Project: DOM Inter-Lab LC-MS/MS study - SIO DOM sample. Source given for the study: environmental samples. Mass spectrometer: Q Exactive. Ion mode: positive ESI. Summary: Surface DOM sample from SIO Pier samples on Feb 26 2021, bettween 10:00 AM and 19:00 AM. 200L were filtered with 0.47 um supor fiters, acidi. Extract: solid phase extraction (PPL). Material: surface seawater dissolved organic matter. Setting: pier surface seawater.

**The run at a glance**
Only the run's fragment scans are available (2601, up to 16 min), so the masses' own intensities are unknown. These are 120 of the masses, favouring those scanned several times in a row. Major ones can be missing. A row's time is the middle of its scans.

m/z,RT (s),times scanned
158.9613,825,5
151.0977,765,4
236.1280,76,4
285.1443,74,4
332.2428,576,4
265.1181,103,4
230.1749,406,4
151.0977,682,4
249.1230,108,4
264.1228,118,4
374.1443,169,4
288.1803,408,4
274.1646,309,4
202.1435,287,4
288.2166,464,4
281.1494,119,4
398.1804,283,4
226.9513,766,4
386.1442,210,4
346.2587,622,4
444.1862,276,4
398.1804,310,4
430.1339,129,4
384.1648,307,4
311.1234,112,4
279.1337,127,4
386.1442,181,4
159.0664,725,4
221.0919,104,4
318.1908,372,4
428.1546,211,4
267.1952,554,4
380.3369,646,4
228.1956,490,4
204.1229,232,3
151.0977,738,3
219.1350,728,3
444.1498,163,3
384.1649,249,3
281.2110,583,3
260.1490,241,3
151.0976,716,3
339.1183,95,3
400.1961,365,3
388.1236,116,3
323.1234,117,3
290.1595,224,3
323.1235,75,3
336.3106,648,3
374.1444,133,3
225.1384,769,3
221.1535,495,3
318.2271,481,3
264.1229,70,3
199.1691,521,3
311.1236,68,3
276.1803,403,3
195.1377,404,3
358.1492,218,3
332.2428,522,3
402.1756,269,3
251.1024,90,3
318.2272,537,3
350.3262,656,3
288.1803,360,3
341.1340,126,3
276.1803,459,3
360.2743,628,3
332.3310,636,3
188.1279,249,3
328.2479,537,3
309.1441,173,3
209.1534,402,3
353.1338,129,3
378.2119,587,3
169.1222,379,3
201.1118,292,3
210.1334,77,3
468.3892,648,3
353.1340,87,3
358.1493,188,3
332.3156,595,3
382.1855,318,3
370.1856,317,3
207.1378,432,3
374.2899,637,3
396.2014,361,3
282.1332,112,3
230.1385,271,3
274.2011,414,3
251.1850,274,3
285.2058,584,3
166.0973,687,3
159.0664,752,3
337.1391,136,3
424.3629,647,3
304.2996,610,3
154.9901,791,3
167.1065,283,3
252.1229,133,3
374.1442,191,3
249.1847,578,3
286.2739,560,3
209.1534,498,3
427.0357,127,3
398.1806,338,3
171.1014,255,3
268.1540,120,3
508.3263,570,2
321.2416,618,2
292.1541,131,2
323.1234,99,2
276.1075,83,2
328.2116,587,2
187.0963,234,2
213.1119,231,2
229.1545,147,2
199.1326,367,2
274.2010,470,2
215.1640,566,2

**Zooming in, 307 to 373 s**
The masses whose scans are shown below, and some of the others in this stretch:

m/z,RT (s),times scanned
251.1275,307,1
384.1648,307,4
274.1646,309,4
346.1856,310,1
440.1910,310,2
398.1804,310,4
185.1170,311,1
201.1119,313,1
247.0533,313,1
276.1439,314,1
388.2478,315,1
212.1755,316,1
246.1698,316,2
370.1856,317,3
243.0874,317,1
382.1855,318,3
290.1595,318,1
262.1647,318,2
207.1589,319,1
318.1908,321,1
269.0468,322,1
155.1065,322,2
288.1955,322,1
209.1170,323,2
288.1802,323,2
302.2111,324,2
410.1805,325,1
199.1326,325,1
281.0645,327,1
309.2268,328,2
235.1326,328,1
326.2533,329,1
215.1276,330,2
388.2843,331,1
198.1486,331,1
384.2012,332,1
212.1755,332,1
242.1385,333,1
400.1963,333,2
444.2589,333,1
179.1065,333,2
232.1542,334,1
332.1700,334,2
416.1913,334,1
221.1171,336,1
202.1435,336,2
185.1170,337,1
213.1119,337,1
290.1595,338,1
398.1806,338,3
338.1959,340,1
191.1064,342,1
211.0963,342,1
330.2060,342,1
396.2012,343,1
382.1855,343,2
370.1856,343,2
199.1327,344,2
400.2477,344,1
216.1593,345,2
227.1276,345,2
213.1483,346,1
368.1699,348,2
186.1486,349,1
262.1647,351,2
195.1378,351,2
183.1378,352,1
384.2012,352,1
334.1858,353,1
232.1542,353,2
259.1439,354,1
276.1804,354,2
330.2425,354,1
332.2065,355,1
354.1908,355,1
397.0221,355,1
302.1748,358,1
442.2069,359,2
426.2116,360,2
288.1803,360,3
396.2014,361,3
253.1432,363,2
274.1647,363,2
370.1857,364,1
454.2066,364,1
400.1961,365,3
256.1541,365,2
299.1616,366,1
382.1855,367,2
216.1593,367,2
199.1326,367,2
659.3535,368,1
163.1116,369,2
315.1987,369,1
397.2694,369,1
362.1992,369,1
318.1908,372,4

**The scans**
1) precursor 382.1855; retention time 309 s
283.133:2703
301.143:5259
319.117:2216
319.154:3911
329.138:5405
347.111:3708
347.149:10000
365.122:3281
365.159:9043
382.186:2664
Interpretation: Ion C19H28NO7+, likely [M+NH4]+ of C19H24O7; structure open. Estimated probability 0.97.
Peak assignments: 382.186 C19H28NO7+ precursor; 365.159 C19H25O7+ (NH3 lost); 347.149 C19H23O6+ (H2O + NH3 lost); 329.138 C19H21O5+ (2 H2O + NH3 lost); 319.154 C18H23O5+ (CH5NO2 lost); 319.117 C17H19O6+; 301.143 C18H21O4+; 283.133 C18H19O3+

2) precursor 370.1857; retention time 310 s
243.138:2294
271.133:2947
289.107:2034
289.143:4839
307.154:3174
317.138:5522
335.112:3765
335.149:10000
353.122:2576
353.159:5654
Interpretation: Ion C18H28NO7+, likely [M+NH4]+ of C18H24O7; structure open. Estimated probability 1.00.
Peak assignments: 353.159 C18H25O7+ (NH3 lost); 335.149 C18H23O6+ (H2O + NH3 lost); 317.138 C18H21O5+ (2 H2O + NH3 lost); 307.154 C17H23O5+ (CH5NO2 lost); 289.143 C17H21O4+; 289.107 C16H17O5+; 271.133 C17H19O3+; 243.138 C16H19O2+

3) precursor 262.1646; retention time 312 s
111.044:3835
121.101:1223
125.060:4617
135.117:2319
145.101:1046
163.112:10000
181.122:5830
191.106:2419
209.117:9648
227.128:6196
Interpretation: Ion C12H24NO5+, likely [M+NH4]+ of C12H20O5; structure open. Estimated probability 0.99.
Peak assignments: 227.128 C12H19O4+ (H2O + NH3 lost); 209.117 C12H17O3+ (2 H2O + NH3 lost); 191.106 C12H15O2+; 181.122 C11H17O2+; 163.112 C11H15O+; 145.101 C11H13+; 135.117 C10H15+; 125.060 C7H9O2+; 111.044 C6H7O2+

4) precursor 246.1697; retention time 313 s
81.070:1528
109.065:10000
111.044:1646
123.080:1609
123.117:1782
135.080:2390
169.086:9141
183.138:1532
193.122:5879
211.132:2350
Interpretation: Ion formula C12H24NO4+; adduct and structure open. Estimated probability 1.00.
Peak assignments: 211.132 C12H19O3+ (H2O + NH3 lost); 193.122 C12H17O2+ (2 H2O + NH3 lost); 183.138 C11H19O2+ (CH5NO2 lost); 169.086 C9H13O3+; 135.080 C9H11O+; 123.117 C9H15+; 111.044 C6H7O2+; 109.065 C7H9O+; 81.070 C6H9+

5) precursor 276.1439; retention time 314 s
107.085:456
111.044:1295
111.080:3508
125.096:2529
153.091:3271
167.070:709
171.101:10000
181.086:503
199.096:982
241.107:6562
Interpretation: Ion formula C12H22NO6+; adduct and structure open. Estimated probability 0.99.
Peak assignments: 241.107 C12H17O5+ (H2O + NH3 lost); 199.096 C10H15O4+ (C2H7NO2 lost); 181.086 C10H13O3+; 171.101 C9H15O3+; 167.070 C9H11O3+; 153.091 C9H13O2+; 125.096 C8H13O+; 111.080 C7H11O+; 111.044 C6H7O2+; 107.085 C8H11+

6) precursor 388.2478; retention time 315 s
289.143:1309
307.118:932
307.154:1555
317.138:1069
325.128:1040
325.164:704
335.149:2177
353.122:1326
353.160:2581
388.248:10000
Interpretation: No annotation.

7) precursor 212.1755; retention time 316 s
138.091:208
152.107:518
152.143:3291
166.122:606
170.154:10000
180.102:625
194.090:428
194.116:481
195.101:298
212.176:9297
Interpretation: Ion C11H22N3O+, likely [M+H]+ of C11H21N3O; structure open. Estimated probability 0.80.
Peak assignments: 212.176 C11H22N3O+ precursor; 170.154 C10H20NO+ (CH2N2 lost); 166.122 C10H16NO+ (CH6N2 lost); 152.143 C10H18N+ (CH4N2O lost); 152.107 C9H14NO+ (C2H8N2 lost)

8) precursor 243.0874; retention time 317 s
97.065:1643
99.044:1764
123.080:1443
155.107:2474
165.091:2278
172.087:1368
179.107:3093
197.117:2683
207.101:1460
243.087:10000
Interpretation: By mass alone: 172.087 C10H10N3+, 165.091 C10H13O2+, 155.107 C9H15O2+, 99.044 C5H7O2+, 97.065 C6H9O+.

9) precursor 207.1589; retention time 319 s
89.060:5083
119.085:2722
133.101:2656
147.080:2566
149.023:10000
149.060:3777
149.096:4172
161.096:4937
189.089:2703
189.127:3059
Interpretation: Ion formula probably C10H23O4+. The call may need more than this one scan. Much of the strong signal is not assigned to this ion.

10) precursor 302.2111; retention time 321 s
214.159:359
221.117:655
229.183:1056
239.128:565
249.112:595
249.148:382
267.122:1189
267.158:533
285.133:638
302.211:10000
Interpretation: Not annotated.

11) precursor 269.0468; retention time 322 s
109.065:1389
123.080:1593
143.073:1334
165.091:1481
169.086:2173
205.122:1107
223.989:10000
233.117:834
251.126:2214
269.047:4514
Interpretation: Mass differences fit C2H7N to 223.989. By mass alone: 165.091 C10H13O2+, 109.065 C7H9O+.

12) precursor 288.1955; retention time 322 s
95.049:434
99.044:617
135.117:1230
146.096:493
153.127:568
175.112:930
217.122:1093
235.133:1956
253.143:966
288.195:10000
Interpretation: Ion formula probably C18H26NO2+. Estimated probability 0.84.
Peak assignments: 288.195 C18H26NO2+ precursor; 217.122 C14H17O2+ (C4H9N lost); 175.112 C12H15O+; 153.127 C10H17O+; 146.096 C10H12N+; 135.117 C10H15+; 99.044 C5H7O2+; 95.049 C6H7O+

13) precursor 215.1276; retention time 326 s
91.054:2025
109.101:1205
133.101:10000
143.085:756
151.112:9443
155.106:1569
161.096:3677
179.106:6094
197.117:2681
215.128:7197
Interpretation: A weak lead: FA 11:2;O2, C11H18O4, [M+H]+. Estimated probability 0.60.
Peak assignments: 215.128 C11H19O4+ precursor; 197.117 C11H17O3+ (H2O lost); 179.106 C11H15O2+ (2 H2O lost); 161.096 C11H13O+ (3 H2O lost); 155.106 C9H15O2+ (C2H4O2 lost); 151.112 C10H15O+ (CH2O2 + H2O lost); 143.085 C11H11+; 133.101 C10H13+; 109.101 C8H13+; 91.054 C7H7+

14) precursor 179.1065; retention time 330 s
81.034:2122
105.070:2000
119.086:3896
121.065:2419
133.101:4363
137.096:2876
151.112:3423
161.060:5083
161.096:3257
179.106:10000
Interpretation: Ion formula C11H15O2+; adduct and structure open. Possibly formed in the source. Estimated probability 1.00.
Peak assignments: 179.106 C11H15O2+ precursor; 161.096 C11H13O+ (H2O lost); 151.112 C10H15O+ (CO lost); 137.096 C9H13O+ (C2H2O lost); 133.101 C10H13+ (CH2O2 lost); 121.065 C8H9O+ (C3H6O lost); 119.086 C9H11+ (C2H4O2 lost); 105.070 C8H9+ (C3H6O2 lost); 81.034 C5H5O+ (C6H10O lost)

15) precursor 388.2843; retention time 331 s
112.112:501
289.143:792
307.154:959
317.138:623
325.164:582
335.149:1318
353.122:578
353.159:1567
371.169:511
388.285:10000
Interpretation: By mass alone: 112.112 C7H14N+.

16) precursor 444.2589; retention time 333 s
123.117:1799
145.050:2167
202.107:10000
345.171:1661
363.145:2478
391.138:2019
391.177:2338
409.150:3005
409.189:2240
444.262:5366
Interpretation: By mass alone: 145.050 C6H9O4+, 123.117 C9H15+.

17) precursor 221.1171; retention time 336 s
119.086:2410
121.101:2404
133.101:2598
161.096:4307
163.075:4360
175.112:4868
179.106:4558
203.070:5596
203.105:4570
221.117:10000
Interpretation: Ion formula C13H17O3+; adduct and structure open. Estimated probability 1.00.
Peak assignments: 221.117 C13H17O3+ precursor; 179.106 C11H15O2+ (C2H2O lost); 175.112 C12H15O+ (CH2O2 lost); 163.075 C10H11O2+ (C3H6O lost); 161.096 C11H13O+ (C2H4O2 lost); 133.101 C10H13+ (C3H4O3 lost); 119.086 C9H11+

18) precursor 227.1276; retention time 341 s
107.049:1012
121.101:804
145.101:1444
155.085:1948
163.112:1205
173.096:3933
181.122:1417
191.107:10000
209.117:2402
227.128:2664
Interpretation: Ion formula C12H19O4+; adduct and structure open. Estimated probability 1.00.
Peak assignments: 227.128 C12H19O4+ precursor; 209.117 C12H17O3+ (H2O lost); 191.107 C12H15O2+ (2 H2O lost); 181.122 C11H17O2+ (CH2O2 lost); 173.096 C12H13O+ (3 H2O lost); 163.112 C11H15O+ (CH2O2 + H2O lost); 155.085 C12H11+; 145.101 C11H13+; 107.049 C7H7O+

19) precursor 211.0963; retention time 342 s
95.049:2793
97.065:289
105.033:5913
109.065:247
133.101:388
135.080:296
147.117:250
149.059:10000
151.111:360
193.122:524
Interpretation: Tentatively 2-(2-Hydroxyethoxy)ethyl benzoate, O=C(OCCOCCO)c1ccccc1 (C11H14O4, [M+H]+). Estimated probability 0.55. Likely class: Benzene and substituted derivatives.
Peak assignments: 149.059 C9H9O2+ (C2H6O2 lost); 105.033 C7H5O+; 95.049 C6H7O+
Candidates for C11H14O4 [M+H]+, with the chance of each: 2-(2-Hydroxyethoxy)ethyl benzoate, O=C(OCCOCCO)c1ccccc1: 55%; other: 45%

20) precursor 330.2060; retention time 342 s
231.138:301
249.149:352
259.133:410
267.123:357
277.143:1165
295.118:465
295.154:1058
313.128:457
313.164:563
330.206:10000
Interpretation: Unassigned.

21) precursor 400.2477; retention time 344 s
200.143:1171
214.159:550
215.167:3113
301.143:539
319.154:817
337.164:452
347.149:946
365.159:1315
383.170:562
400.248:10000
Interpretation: Ion formula probably C24H34NO4+. Estimated probability 0.90.
Peak assignments: 400.248 C24H34NO4+ precursor; 301.143 C18H21O4+ (C6H13N lost); 215.167 C15H21N+•; 214.159 C15H20N+; 200.143 C14H18N+

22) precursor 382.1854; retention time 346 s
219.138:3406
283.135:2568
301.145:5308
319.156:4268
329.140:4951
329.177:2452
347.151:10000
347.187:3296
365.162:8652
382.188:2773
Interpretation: Ion formula C19H28NO7+; adduct and structure open. This ion alone may not settle the call.

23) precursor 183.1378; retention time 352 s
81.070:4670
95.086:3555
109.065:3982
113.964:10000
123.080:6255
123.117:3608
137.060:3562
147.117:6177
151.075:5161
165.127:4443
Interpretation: Ion C11H19O2+, likely [M+H]+ of C11H18O2; structure open. Estimated probability 0.73.
Peak assignments: 165.127 C11H17O+ (H2O lost); 147.117 C11H15+ (2 H2O lost); 123.117 C9H15+ (C2H4O2 lost); 109.065 C7H9O+ (C4H10O lost); 95.086 C7H11+ (C4H8O2 lost); 81.070 C6H9+

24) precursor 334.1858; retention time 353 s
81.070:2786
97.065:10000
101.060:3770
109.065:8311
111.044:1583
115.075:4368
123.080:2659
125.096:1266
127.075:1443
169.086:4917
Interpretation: Ion C15H28NO7+, likely [M+NH4]+ of C15H24O7; structure open. Estimated probability 0.89.
Peak assignments: 169.086 C9H13O3+; 127.075 C7H11O2+; 125.096 C8H13O+; 115.075 C6H11O2+; 111.044 C6H7O2+; 109.065 C7H9O+; 101.060 C5H9O2+; 97.065 C6H9O+; 81.070 C6H9+

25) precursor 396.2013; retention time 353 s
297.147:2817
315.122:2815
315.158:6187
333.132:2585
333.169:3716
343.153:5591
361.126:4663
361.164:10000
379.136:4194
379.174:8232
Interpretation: Ion C20H30NO7+, likely [M+NH4]+ of C20H26O7; structure open.

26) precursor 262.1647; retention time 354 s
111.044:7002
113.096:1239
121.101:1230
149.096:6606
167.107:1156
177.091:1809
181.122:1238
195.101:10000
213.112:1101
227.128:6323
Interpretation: Ion C12H24NO5+, likely [M+NH4]+ of C12H20O5; structure open. Estimated probability 0.98.
Peak assignments: 227.128 C12H19O4+ (H2O + NH3 lost); 213.112 C11H17O4+; 195.101 C11H15O3+; 181.122 C11H17O2+; 177.091 C11H13O2+; 167.107 C10H15O2+; 149.096 C10H13O+; 113.096 C7H13O+; 111.044 C6H7O2+

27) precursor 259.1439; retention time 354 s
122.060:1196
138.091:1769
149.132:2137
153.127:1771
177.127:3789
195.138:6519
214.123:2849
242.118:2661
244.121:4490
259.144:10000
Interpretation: Ion C15H19N2O2+, likely [M+H]+ of C15H18N2O2; structure open. Estimated probability 0.83.
Peak assignments: 259.144 C15H19N2O2+ precursor; 244.121 C14H16N2O2+•; 242.118 C15H16NO2+ (NH3 lost); 214.123 C14H16NO+ (CH3NO lost); 177.127 C12H17O+ (C3H2N2O lost); 149.132 C11H17+; 138.091 C8H12NO+; 122.060 C7H8NO+

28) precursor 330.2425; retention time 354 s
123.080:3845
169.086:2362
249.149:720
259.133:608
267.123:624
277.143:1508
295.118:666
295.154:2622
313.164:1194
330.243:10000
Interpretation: No confident match or formula.

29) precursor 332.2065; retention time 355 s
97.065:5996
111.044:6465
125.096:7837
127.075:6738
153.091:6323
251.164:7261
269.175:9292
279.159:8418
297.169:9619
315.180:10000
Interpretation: Ion C16H30NO6+, likely [M+NH4]+ of C16H26O6; structure open. Estimated probability 0.96.
Peak assignments: 315.180 C16H27O6+ (NH3 lost); 297.169 C16H25O5+ (H2O + NH3 lost); 279.159 C16H23O4+ (2 H2O + NH3 lost); 269.175 C15H25O4+ (CH5NO2 lost); 251.164 C15H23O3+; 153.091 C9H13O2+; 127.075 C7H11O2+; 125.096 C8H13O+; 111.044 C6H7O2+; 97.065 C6H9O+

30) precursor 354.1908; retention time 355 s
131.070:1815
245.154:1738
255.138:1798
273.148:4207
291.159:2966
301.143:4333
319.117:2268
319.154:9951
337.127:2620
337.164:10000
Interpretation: Ion C18H28NO6+, likely [M+NH4]+ of C18H24O6; structure open. Estimated probability 0.99.
Peak assignments: 337.164 C18H25O6+ (NH3 lost); 319.154 C18H23O5+ (H2O + NH3 lost); 301.143 C18H21O4+ (2 H2O + NH3 lost); 291.159 C17H23O4+ (CH5NO2 lost); 273.148 C17H21O3+; 255.138 C17H19O2+; 245.154 C16H21O2+; 131.070 C6H11O3+

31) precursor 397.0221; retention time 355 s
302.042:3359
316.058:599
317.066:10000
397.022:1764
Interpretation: Ion C16H13O10S+, likely [M+H]+ of C16H12O10S; structure open. Estimated probability 0.97. Likely class: Flavonoids.
Peak assignments: 397.022 C16H13O10S+ precursor; 317.066 C16H13O7+ (SO3 lost); 302.042 C15H10O7+•
Candidates for C16H12O10S [M+H]+, with the chance of each: Persicarin, COc1cc(-c2oc3cc(O)cc(O)c3c(=O)c2OS(=O)(=O)O)ccc1O: 8%; 6-Methoxykaempferol 3-O-sulfate, COc1c(O)cc2oc(-c3ccc(O)cc3)c(OS(=O)(=O)O)c(=O)c2c1O: 3%; other: 89%

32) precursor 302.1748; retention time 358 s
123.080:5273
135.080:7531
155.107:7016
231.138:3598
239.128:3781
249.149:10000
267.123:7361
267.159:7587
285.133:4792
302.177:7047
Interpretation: Ion formula probably C18H24NO3+. Estimated probability 0.86.
Peak assignments: 302.177 C18H24NO3+ precursor; 249.149 C15H21O3+ (C3H3N lost); 231.138 C15H19O2+ (C3H5NO lost); 155.107 C9H15O2+; 135.080 C9H11O+

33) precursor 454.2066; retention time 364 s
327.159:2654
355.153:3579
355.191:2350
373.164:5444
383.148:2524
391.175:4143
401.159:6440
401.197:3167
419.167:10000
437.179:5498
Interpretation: Ion C22H32NO9+, likely [M+NH4]+ of C22H28O9; structure open. Estimated probability 0.97.
Peak assignments: 437.179 C22H29O9+ (NH3 lost); 401.159 C22H25O7+ (2 H2O + NH3 lost); 391.175 C21H27O7+ (CH5NO2 lost); 383.148 C22H23O6+; 373.164 C21H25O6+; 355.153 C21H23O5+; 327.159 C20H23O4+

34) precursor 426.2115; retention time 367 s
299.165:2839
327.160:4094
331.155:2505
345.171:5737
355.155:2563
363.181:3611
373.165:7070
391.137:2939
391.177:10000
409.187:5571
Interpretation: Ion C21H32NO8+, likely [M+NH4]+ of C21H28O8; structure open. Estimated probability 0.97.
Peak assignments: 373.165 C21H25O6+ (2 H2O + NH3 lost); 355.155 C21H23O5+; 327.160 C20H23O4+; 299.165 C19H23O3+

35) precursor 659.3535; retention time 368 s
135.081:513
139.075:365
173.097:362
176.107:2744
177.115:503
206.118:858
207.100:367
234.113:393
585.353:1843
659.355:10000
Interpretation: Mass differences fit C2H2O3 to 585.353. By mass alone: 139.075 C8H11O2+, 135.081 C9H11O+.

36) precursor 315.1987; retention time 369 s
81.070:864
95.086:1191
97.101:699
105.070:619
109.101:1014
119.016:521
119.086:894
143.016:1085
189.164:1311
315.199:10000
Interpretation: By mass alone: 109.101 C8H13+, 105.070 C8H9+, 97.101 C7H13+, 95.086 C7H11+, 81.070 C6H9+. Tentative formulas, best first: C17H31O3S+, score 0.40.

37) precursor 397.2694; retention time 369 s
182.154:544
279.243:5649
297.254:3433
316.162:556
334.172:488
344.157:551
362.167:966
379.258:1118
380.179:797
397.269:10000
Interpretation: Mass differences fit H2O to 379.258. Tentative formulas, best first: C21H37N2O5+, score 0.89. Top candidate: [M+H]+ of C21H36N2O5. Assuming C21H37N2O5+: assigned product ions: 379.258 C21H35N2O4+, 297.254 C17H33N2O2+, 279.243 C17H31N2O+, 182.154 C11H20NO+.

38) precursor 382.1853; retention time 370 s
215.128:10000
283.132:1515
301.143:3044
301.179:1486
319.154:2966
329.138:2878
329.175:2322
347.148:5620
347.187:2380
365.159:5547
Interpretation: Ion C19H28NO7+, likely [M+NH4]+ of C19H24O7; structure open. Estimated probability 0.98.
Peak assignments: 365.159 C19H25O7+ (NH3 lost); 347.148 C19H23O6+ (H2O + NH3 lost); 329.138 C19H21O5+ (2 H2O + NH3 lost); 319.154 C18H23O5+ (CH5NO2 lost); 301.143 C18H21O4+; 283.132 C18H19O3+; 215.128 C11H19O4+

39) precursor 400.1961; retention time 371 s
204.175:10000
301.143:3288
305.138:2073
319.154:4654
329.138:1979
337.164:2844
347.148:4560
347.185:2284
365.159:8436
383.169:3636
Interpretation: Ion formula C19H30NO8+; adduct and structure open. Estimated probability 1.00.
Peak assignments: 383.169 C19H27O8+ (NH3 lost); 365.159 C19H25O7+ (H2O + NH3 lost); 347.148 C19H23O6+ (2 H2O + NH3 lost); 337.164 C18H25O6+ (CH5NO2 lost); 329.138 C19H21O5+; 319.154 C18H23O5+; 305.138 C17H21O5+; 301.143 C18H21O4+; 204.175 C14H22N+

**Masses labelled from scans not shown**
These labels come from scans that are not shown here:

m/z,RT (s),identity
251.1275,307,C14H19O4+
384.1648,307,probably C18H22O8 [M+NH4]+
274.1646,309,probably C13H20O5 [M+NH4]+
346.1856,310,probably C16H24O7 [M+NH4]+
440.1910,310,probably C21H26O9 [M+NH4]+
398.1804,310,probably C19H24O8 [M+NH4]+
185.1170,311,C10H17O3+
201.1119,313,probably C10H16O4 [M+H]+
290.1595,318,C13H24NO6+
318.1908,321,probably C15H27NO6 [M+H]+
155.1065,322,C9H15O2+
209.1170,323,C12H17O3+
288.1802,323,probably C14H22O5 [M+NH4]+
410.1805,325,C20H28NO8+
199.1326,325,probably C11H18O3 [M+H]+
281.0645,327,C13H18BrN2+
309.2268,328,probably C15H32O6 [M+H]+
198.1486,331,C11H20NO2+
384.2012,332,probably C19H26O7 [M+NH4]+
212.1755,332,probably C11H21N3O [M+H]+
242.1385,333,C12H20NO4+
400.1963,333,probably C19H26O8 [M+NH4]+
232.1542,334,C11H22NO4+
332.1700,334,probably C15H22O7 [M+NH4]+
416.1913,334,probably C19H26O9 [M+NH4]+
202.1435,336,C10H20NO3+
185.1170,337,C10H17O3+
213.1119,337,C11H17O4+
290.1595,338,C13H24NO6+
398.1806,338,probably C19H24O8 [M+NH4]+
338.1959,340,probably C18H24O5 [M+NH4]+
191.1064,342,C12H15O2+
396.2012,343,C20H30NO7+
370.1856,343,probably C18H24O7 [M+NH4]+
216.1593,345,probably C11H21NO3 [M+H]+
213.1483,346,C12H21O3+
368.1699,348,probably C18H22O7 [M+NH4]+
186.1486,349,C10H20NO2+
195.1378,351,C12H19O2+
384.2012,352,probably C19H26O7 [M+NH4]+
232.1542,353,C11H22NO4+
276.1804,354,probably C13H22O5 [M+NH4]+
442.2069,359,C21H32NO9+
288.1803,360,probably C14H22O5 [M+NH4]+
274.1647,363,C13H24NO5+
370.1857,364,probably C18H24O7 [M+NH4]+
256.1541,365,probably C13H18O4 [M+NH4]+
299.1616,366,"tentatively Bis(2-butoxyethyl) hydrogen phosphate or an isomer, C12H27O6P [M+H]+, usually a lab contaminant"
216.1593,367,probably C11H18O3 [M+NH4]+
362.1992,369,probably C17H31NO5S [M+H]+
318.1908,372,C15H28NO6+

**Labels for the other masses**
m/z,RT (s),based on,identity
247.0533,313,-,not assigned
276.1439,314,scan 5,C12H22NO6+
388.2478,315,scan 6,not assigned
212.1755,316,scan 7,probably C11H21N3O [M+H]+
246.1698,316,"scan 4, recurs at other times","C12H24NO4+ (perhaps background, or a peak's tail)"
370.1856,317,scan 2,probably C18H24O7 [M+NH4]+
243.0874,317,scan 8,not assigned
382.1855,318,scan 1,probably C19H24O7 [M+NH4]+
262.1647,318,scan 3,probably C12H20O5 [M+NH4]+
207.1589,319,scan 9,tentatively C10H23O4+ (the spectrum may be mixed)
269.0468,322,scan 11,not assigned
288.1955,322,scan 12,tentatively C18H26NO2+
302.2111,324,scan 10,not assigned
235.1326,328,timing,probably [M+H-2H2O]+ of the molecule that gives 288.1802 (C14H22O5)
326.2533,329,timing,probably [M+NH4]+ of the molecule that gives 309.2268 (C15H32O6)
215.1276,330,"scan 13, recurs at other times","tentatively FA 11:2;O2, C11H18O4 [M+H]+ (perhaps background, or a peak's tail)"
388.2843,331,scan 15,not assigned
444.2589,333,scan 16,not assigned
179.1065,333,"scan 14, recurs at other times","C11H15O2+ (perhaps background, or a peak's tail)"
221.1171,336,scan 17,C13H17O3+
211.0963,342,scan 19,"tentatively 2-(2-Hydroxyethoxy)ethyl benzoate, C11H14O4 [M+H]+, usually a lab contaminant"
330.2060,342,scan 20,not assigned
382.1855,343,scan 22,probably C19H28NO7+
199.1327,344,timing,probably [M+H-NH3]+ of the molecule that gives 216.1593 (C11H21NO3)
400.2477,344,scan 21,tentatively C24H34NO4+
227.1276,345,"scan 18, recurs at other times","C12H19O4+ (perhaps background, or a peak's tail)"
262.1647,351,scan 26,probably C12H20O5 [M+NH4]+
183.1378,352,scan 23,probably C11H18O2 [M+H]+
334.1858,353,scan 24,probably C15H24O7 [M+NH4]+
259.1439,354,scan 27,probably C15H18N2O2 [M+H]+
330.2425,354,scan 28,not assigned
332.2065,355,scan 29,probably C16H26O6 [M+NH4]+
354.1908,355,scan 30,probably C18H24O6 [M+NH4]+
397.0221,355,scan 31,probably C16H12O10S [M+H]+
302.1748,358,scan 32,tentatively C18H24NO3+
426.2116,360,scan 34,probably C21H28O8 [M+NH4]+
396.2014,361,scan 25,probably C20H26O7 [M+NH4]+
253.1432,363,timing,probably [M+H-H2O]+ of the molecule that gives 288.1803 (C14H22O5)
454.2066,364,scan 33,probably C22H28O9 [M+NH4]+
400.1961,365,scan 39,C19H30NO8+
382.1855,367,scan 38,probably C19H24O7 [M+NH4]+
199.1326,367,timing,probably [M+H]+ of the molecule that gives 216.1593 (C11H18O3)
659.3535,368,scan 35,not assigned
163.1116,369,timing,probably [M+H-2H2O]+ of the molecule that gives 216.1593 (C11H18O3)
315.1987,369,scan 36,not assigned
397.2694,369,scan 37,not assigned

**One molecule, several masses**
- At 323 s, 2 masses probably come from one molecule, C14H22O5: 288.1802 [M+NH4]+ and 235.1326 [M+H-2H2O]+.
- At 328 s, 2 masses probably come from one molecule, C15H32O6: 309.2268 [M+H]+ and 326.2533 [M+NH4]+.
- At 345 s, 2 masses probably come from one molecule, C11H21NO3: 216.1593 [M+H]+ and 199.1327 [M+H-NH3]+.
- At 360 s, 2 masses probably come from one molecule, C14H22O5: 288.1803 [M+NH4]+ and 253.1432 [M+H-H2O]+.
- At 367 s, 3 masses probably come from one molecule, C11H18O3: 216.1593 [M+NH4]+, 199.1326 [M+H]+ and 163.1116 [M+H-2H2O]+.